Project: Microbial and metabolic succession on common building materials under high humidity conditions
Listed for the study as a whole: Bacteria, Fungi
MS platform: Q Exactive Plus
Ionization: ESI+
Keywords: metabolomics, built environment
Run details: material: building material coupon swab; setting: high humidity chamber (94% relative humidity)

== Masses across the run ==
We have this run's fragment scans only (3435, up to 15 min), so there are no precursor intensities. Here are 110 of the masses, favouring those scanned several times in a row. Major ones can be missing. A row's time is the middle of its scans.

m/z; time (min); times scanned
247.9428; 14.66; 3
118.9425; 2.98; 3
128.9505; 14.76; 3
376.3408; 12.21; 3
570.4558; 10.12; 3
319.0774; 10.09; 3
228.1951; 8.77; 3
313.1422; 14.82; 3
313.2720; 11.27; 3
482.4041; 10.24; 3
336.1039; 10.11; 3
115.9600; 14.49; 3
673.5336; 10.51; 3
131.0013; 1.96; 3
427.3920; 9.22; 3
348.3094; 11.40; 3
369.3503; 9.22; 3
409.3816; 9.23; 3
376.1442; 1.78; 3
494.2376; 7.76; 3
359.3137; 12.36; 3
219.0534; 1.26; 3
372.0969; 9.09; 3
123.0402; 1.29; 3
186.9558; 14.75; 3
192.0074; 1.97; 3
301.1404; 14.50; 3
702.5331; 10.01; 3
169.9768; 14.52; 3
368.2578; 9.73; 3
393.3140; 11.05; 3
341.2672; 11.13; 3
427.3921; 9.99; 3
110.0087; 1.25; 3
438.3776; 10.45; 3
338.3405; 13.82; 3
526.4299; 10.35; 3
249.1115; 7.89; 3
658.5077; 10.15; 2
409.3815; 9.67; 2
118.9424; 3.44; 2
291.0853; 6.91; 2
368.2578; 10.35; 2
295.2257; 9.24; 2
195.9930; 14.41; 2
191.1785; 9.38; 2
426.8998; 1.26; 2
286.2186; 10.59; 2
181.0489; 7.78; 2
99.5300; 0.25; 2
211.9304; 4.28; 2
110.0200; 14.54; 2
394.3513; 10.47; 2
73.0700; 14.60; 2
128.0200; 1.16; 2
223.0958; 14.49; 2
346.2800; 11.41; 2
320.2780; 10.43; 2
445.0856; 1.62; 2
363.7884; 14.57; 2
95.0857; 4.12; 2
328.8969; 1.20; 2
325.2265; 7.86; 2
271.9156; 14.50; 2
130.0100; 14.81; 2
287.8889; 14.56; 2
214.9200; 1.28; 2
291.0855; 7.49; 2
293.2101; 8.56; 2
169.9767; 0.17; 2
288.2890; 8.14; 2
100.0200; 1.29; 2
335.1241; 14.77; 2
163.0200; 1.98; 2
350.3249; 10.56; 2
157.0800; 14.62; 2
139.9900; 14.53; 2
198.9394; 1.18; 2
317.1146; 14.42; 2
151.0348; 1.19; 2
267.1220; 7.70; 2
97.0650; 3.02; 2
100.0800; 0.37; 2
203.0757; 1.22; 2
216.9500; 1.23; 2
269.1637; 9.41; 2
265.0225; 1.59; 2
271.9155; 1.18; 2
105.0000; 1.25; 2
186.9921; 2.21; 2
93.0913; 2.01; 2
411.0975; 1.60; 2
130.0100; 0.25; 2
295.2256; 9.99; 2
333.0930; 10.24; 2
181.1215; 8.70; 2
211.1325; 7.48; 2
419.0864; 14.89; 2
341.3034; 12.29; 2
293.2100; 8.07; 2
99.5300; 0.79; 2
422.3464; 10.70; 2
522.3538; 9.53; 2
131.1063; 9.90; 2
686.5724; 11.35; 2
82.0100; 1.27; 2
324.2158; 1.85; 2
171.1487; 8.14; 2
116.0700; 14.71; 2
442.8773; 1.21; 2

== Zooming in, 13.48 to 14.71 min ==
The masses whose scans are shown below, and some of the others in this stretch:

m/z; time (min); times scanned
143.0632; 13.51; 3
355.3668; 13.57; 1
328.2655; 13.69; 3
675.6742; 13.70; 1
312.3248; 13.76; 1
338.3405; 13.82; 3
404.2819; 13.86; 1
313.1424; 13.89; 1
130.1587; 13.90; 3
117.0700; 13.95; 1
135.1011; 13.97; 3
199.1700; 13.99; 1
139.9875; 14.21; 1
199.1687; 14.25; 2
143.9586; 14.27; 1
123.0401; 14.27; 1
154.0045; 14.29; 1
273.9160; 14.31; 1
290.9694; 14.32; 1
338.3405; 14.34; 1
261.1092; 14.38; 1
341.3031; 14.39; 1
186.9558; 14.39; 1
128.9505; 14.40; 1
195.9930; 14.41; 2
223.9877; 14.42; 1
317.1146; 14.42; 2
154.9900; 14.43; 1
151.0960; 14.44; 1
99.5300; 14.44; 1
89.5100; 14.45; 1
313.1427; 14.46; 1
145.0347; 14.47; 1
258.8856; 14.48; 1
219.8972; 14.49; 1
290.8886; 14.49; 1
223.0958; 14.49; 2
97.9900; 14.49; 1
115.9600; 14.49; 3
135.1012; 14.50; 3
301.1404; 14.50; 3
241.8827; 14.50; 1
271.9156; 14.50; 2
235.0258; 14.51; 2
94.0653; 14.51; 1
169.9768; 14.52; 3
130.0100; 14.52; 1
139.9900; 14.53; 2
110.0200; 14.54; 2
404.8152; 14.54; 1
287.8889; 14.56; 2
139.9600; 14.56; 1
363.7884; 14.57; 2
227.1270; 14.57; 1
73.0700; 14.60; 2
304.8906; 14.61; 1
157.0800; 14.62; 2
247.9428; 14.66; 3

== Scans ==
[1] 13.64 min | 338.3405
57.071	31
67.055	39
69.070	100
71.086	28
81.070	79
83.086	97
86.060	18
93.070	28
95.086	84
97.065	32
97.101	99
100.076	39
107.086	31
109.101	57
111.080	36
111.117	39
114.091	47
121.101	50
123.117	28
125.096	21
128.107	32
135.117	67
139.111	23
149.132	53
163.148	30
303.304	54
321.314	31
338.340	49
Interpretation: The ion is C22H44NO+. Class: Fatty Acyls. May be an in-source fragment.
Assigned peaks:
  m/z 57.071 C4H9+
  m/z 67.055 C5H7+
  m/z 69.070 C5H9+
  m/z 71.086 C5H11+
  m/z 81.070 C6H9+
  m/z 83.086 C6H11+
  m/z 86.060 C4H8NO+
  m/z 93.070 C7H9+
  m/z 95.086 C7H11+
  m/z 97.065 C6H9O+
  m/z 97.101 C7H13+
  m/z 100.076 C5H10NO+
  m/z 107.086 C8H11+
  m/z 109.101 C8H13+
  m/z 111.080 C7H11O+
  m/z 111.117 C8H15+
  m/z 114.091 C6H12NO+
  m/z 121.101 C9H13+
  m/z 123.117 C9H15+
  m/z 125.096 C8H13O+
  m/z 128.107 C7H14NO+
  m/z 135.117 C10H15+
  m/z 139.111 C9H15O+
  m/z 149.132 C11H17+
  m/z 163.148 C12H19+
  m/z 303.304 C22H39+ (H2O + NH3 lost)
  m/z 321.314 C22H41O+ (NH3 lost)
  m/z 338.340 C22H44NO+ (precursor)

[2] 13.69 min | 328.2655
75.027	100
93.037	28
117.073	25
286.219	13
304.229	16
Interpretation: Ion C19H38NOS+; neutral C19H37NOS, RDBE 2; structure open.
Assigned peaks:
  m/z 75.027 C3H7S+
  m/z 93.037 C3H9OS+
  m/z 117.073 C6H13S+
  m/z 286.219 C16H32NOS+ (C3H6 lost)

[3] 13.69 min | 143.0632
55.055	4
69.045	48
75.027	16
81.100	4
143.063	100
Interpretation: C6H11N2S+; most likely C6H10N2S as [M+H]+. No structure assigned.
Assigned peaks:
  m/z 69.045 C3H5N2+ (C3H6S lost)
  m/z 75.027 C3H7S+ (C3H4N2 lost)
  m/z 143.063 C6H11N2S+ (precursor)

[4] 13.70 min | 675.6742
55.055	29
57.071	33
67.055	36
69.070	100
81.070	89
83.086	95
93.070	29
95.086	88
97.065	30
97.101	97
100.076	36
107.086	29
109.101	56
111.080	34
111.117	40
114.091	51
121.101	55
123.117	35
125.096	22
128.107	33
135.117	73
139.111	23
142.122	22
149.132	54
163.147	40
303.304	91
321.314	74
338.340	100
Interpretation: The ion is C44H87N2O2+.
Assigned peaks:
  m/z 55.055 C4H7+
  m/z 57.071 C4H9+
  m/z 67.055 C5H7+
  m/z 69.070 C5H9+
  m/z 81.070 C6H9+
  m/z 83.086 C6H11+
  m/z 93.070 C7H9+
  m/z 95.086 C7H11+
  m/z 97.065 C6H9O+
  m/z 97.101 C7H13+
  m/z 100.076 C5H10NO+
  m/z 107.086 C8H11+
  m/z 109.101 C8H13+
  m/z 111.080 C7H11O+
  m/z 111.117 C8H15+
  m/z 114.091 C6H12NO+
  m/z 121.101 C9H13+
  m/z 123.117 C9H15+
  m/z 125.096 C8H13O+
  m/z 128.107 C7H14NO+
  m/z 135.117 C10H15+
  m/z 139.111 C9H15O+
  m/z 142.122 C8H16NO+
  m/z 149.132 C11H17+
  m/z 163.147 C12H19+
  m/z 303.304 C22H39+
  m/z 321.314 C22H41O+
  m/z 338.340 C22H44NO+

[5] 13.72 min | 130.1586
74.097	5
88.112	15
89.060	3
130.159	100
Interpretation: The ion is C8H20N+.
Assigned peaks:
  m/z 74.097 C4H12N+ (C4H8 lost)
  m/z 88.112 C5H14N+ (C3H6 lost)
  m/z 130.159 C8H20N+ (precursor)

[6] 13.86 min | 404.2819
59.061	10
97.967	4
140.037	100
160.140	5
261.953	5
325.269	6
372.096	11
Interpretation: C21H42NO4S+; most likely C21H41NO4S as [M+H]+. No structure assigned. Class: Fatty Acyls.
Assigned peaks:
  m/z 140.037 C3H10NO3S+
Possible structures for C21H41NO4S [M+H]+ (probability):
  54% 2-[methyl-[(Z)-octadec-9-enoyl]amino]ethanesulfonic acid, CCCCCCCCC=CCCCCCCCC(=O)N(C)CCS(=O)(=O)O
  46% none of these

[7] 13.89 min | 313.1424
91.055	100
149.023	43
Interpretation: Benzyl butyl phthalate, CCCCOC(=O)c1ccccc1C(=O)OCc1ccccc1 or a close isomer (C19H20O4, [M+H]+).
Assigned peaks:
  m/z 91.055 C7H7+
  m/z 149.023 C8H5O3+
Possible structures for C19H20O4 [M+H]+ (probability):
  47% Benzyl butyl phthalate, CCCCOC(=O)c1ccccc1C(=O)OCc1ccccc1
  53% none of these

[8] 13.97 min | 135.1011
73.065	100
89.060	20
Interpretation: The ion is C6H15O3+.
Assigned peaks:
  m/z 73.065 C4H9O+ (C2H6O2 lost)
  m/z 89.060 C4H9O2+ (C2H6O lost)

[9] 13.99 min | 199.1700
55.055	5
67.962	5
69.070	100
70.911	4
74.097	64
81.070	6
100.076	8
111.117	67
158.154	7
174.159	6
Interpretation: C12H23O2+; most likely C12H22O2 as [M+H]+. No structure assigned.
Assigned peaks:
  m/z 55.055 C4H7+
  m/z 69.070 C5H9+
  m/z 81.070 C6H9+
  m/z 111.117 C8H15+ (C4H8O2 lost)

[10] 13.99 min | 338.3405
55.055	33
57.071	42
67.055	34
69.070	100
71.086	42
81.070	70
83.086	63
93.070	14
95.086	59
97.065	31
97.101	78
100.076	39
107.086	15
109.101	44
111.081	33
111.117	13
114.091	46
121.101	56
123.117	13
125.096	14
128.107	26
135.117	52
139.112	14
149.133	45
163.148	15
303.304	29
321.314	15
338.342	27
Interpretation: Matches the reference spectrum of FA 22:1 amide: C22H43NO, ion [M+H]+. The chain is known only by its carbons and double bonds.
Assigned peaks:
  m/z 55.055 C4H7+
  m/z 57.071 C4H9+
  m/z 67.055 C5H7+
  m/z 69.070 C5H9+
  m/z 71.086 C5H11+
  m/z 81.070 C6H9+
  m/z 83.086 C6H11+
  m/z 93.070 C7H9+
  m/z 95.086 C7H11+
  m/z 97.065 C6H9O+
  m/z 97.101 C7H13+
  m/z 100.076 C5H10NO+
  m/z 107.086 C8H11+
  m/z 109.101 C8H13+
  m/z 111.081 C7H11O+
  m/z 111.117 C8H15+
  m/z 114.091 C6H12NO+
  m/z 121.101 C9H13+
  m/z 123.117 C9H15+
  m/z 125.096 C8H13O+
  m/z 128.107 C7H14NO+
  m/z 135.117 C10H15+
  m/z 139.112 C9H15O+
  m/z 149.133 C11H17+
  m/z 163.148 C12H19+
  m/z 303.304 C22H39+ (H2O + NH3 lost)
  m/z 321.314 C22H41O+ (NH3 lost)
  m/z 338.342 C22H44NO+ (precursor)

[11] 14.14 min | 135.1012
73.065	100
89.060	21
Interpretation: The ion is C6H15O3+.
Assigned peaks:
  m/z 73.065 C4H9O+ (C2H6O2 lost)
  m/z 89.060 C4H9O2+ (C2H6O lost)

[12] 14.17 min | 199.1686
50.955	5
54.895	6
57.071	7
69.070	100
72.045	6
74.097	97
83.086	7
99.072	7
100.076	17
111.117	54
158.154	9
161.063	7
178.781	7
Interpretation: C12H23O2+; most likely C12H22O2 as [M+H]+. No structure assigned.
Assigned peaks:
  m/z 57.071 C4H9+
  m/z 69.070 C5H9+
  m/z 83.086 C6H11+
  m/z 111.117 C8H15+ (C4H8O2 lost)

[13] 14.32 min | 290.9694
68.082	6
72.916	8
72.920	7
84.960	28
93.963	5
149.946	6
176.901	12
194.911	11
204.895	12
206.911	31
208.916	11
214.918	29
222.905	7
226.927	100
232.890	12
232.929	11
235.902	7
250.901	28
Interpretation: Likely inorganic or metal-containing ion.

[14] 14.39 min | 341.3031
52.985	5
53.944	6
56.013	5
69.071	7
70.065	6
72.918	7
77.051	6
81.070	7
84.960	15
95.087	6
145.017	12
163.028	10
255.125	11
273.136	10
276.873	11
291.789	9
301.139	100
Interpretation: Best ion formula, uncertain: C21H41O3+. A better scan would help confirm this. Much of the strong signal is not assigned to this ion.

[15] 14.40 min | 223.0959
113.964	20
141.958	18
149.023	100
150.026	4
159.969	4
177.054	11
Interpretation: Diethyl phthalate, CCOC(=O)c1ccccc1C(=O)OCC; C12H14O4, [M+H]+. No standard was run.
Assigned peaks:
  m/z 149.023 C8H5O3+ (C4H10O lost)
  m/z 177.054 C10H9O3+ (C2H6O lost)
Possible structures for C12H14O4 [M+H]+ (probability):
  95% Diethyl phthalate, CCOC(=O)c1ccccc1C(=O)OCC
  5% none of these

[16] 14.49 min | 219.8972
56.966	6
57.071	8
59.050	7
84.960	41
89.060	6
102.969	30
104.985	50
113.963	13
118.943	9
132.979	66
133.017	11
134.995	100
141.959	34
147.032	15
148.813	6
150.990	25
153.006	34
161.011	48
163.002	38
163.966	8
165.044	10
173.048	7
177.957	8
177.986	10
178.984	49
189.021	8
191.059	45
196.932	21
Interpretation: Likely inorganic or metal-containing ion. A better scan would help confirm this.

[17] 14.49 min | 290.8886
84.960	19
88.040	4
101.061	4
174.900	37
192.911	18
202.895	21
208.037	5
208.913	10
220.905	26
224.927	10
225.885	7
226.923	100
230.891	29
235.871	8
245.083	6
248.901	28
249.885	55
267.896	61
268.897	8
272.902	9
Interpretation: Likely inorganic or metal-containing ion.

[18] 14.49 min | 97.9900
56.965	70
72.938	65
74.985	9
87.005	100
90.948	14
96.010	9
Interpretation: Likely inorganic or metal-containing ion. A better scan would help confirm this.

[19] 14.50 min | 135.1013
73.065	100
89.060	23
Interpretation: The ion is C6H15O3+. May be an in-source fragment.
Assigned peaks:
  m/z 73.065 C4H9O+ (C2H6O2 lost)
  m/z 89.060 C4H9O2+ (C2H6O lost)

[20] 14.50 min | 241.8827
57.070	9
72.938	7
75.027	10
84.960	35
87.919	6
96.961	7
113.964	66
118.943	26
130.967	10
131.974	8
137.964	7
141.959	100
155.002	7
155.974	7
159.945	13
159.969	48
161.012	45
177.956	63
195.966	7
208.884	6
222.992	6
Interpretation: Likely inorganic or metal-containing ion.

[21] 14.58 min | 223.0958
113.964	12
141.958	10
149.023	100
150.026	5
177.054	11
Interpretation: Diethyl phthalate, CCOC(=O)c1ccccc1C(=O)OCC; C12H14O4, [M+H]+. No standard was run.
Assigned peaks:
  m/z 149.023 C8H5O3+ (C4H10O lost)
  m/z 177.054 C10H9O3+ (C2H6O lost)
Possible structures for C12H14O4 [M+H]+ (probability):
  94% Diethyl phthalate, CCOC(=O)c1ccccc1C(=O)OCC
  6% none of these

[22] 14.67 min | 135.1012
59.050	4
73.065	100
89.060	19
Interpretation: The ion is C6H15O3+. Class: Organooxygen compounds. May be an in-source fragment.
Assigned peaks:
  m/z 59.050 C3H7O+ (C3H8O2 lost)
  m/z 73.065 C4H9O+ (C2H6O2 lost)
  m/z 89.060 C4H9O2+ (C2H6O lost)

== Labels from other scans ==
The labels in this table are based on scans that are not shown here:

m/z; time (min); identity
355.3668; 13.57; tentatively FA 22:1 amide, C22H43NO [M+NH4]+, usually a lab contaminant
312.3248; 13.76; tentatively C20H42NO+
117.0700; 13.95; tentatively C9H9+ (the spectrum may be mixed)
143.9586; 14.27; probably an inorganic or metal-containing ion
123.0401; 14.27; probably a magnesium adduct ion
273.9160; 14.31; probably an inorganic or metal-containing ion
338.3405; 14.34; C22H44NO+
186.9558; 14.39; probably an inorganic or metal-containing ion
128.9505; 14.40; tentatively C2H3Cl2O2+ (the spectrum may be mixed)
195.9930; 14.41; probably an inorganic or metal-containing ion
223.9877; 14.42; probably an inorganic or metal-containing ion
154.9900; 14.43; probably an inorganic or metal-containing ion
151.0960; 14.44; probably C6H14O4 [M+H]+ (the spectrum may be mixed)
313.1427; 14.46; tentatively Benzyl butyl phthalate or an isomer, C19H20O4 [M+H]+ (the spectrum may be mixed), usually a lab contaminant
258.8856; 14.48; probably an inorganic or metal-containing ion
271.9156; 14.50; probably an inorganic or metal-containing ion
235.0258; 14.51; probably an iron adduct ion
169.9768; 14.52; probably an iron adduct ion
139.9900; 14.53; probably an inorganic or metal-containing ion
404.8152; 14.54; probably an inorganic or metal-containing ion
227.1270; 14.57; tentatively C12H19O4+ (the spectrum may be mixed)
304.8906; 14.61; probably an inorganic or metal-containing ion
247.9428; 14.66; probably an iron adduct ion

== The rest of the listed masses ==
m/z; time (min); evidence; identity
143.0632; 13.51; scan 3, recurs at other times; probably C6H10N2S [M+H]+ (perhaps background, or a peak's tail)
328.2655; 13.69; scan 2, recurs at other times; C19H38NOS+ (perhaps background, or a peak's tail)
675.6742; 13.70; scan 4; C44H87N2O2+
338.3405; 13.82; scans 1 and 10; putatively FA 22:1 amide, C22H43NO [M+H]+, usually a lab contaminant
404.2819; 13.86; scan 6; probably C21H41NO4S [M+H]+
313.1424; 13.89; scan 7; Benzyl butyl phthalate or an isomer, C19H20O4 [M+H]+, usually a lab contaminant
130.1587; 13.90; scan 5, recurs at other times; C8H20N+ (perhaps background, or a peak's tail)
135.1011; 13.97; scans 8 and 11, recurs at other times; C6H15O3+ (perhaps background, or a peak's tail)
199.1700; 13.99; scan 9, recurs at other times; probably C12H22O2 [M+H]+ (perhaps background, or a peak's tail)
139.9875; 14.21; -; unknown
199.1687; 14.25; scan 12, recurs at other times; probably C12H22O2 [M+H]+ (perhaps background, or a peak's tail)
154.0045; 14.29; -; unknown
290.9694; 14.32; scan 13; probably an inorganic or metal-containing ion
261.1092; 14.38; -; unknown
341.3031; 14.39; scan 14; tentatively C21H41O3+ (the spectrum may be mixed)
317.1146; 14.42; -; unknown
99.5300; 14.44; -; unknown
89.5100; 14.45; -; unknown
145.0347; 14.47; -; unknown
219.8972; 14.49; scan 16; probably an inorganic or metal-containing ion
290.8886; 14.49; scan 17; probably an inorganic or metal-containing ion
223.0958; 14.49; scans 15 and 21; Diethyl phthalate, C12H14O4 [M+H]+, usually a lab contaminant
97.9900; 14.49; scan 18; probably an inorganic or metal-containing ion
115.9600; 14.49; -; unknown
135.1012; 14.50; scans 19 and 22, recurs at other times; C6H15O3+ (perhaps background, or a peak's tail)
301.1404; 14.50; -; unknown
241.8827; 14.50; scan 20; probably an inorganic or metal-containing ion
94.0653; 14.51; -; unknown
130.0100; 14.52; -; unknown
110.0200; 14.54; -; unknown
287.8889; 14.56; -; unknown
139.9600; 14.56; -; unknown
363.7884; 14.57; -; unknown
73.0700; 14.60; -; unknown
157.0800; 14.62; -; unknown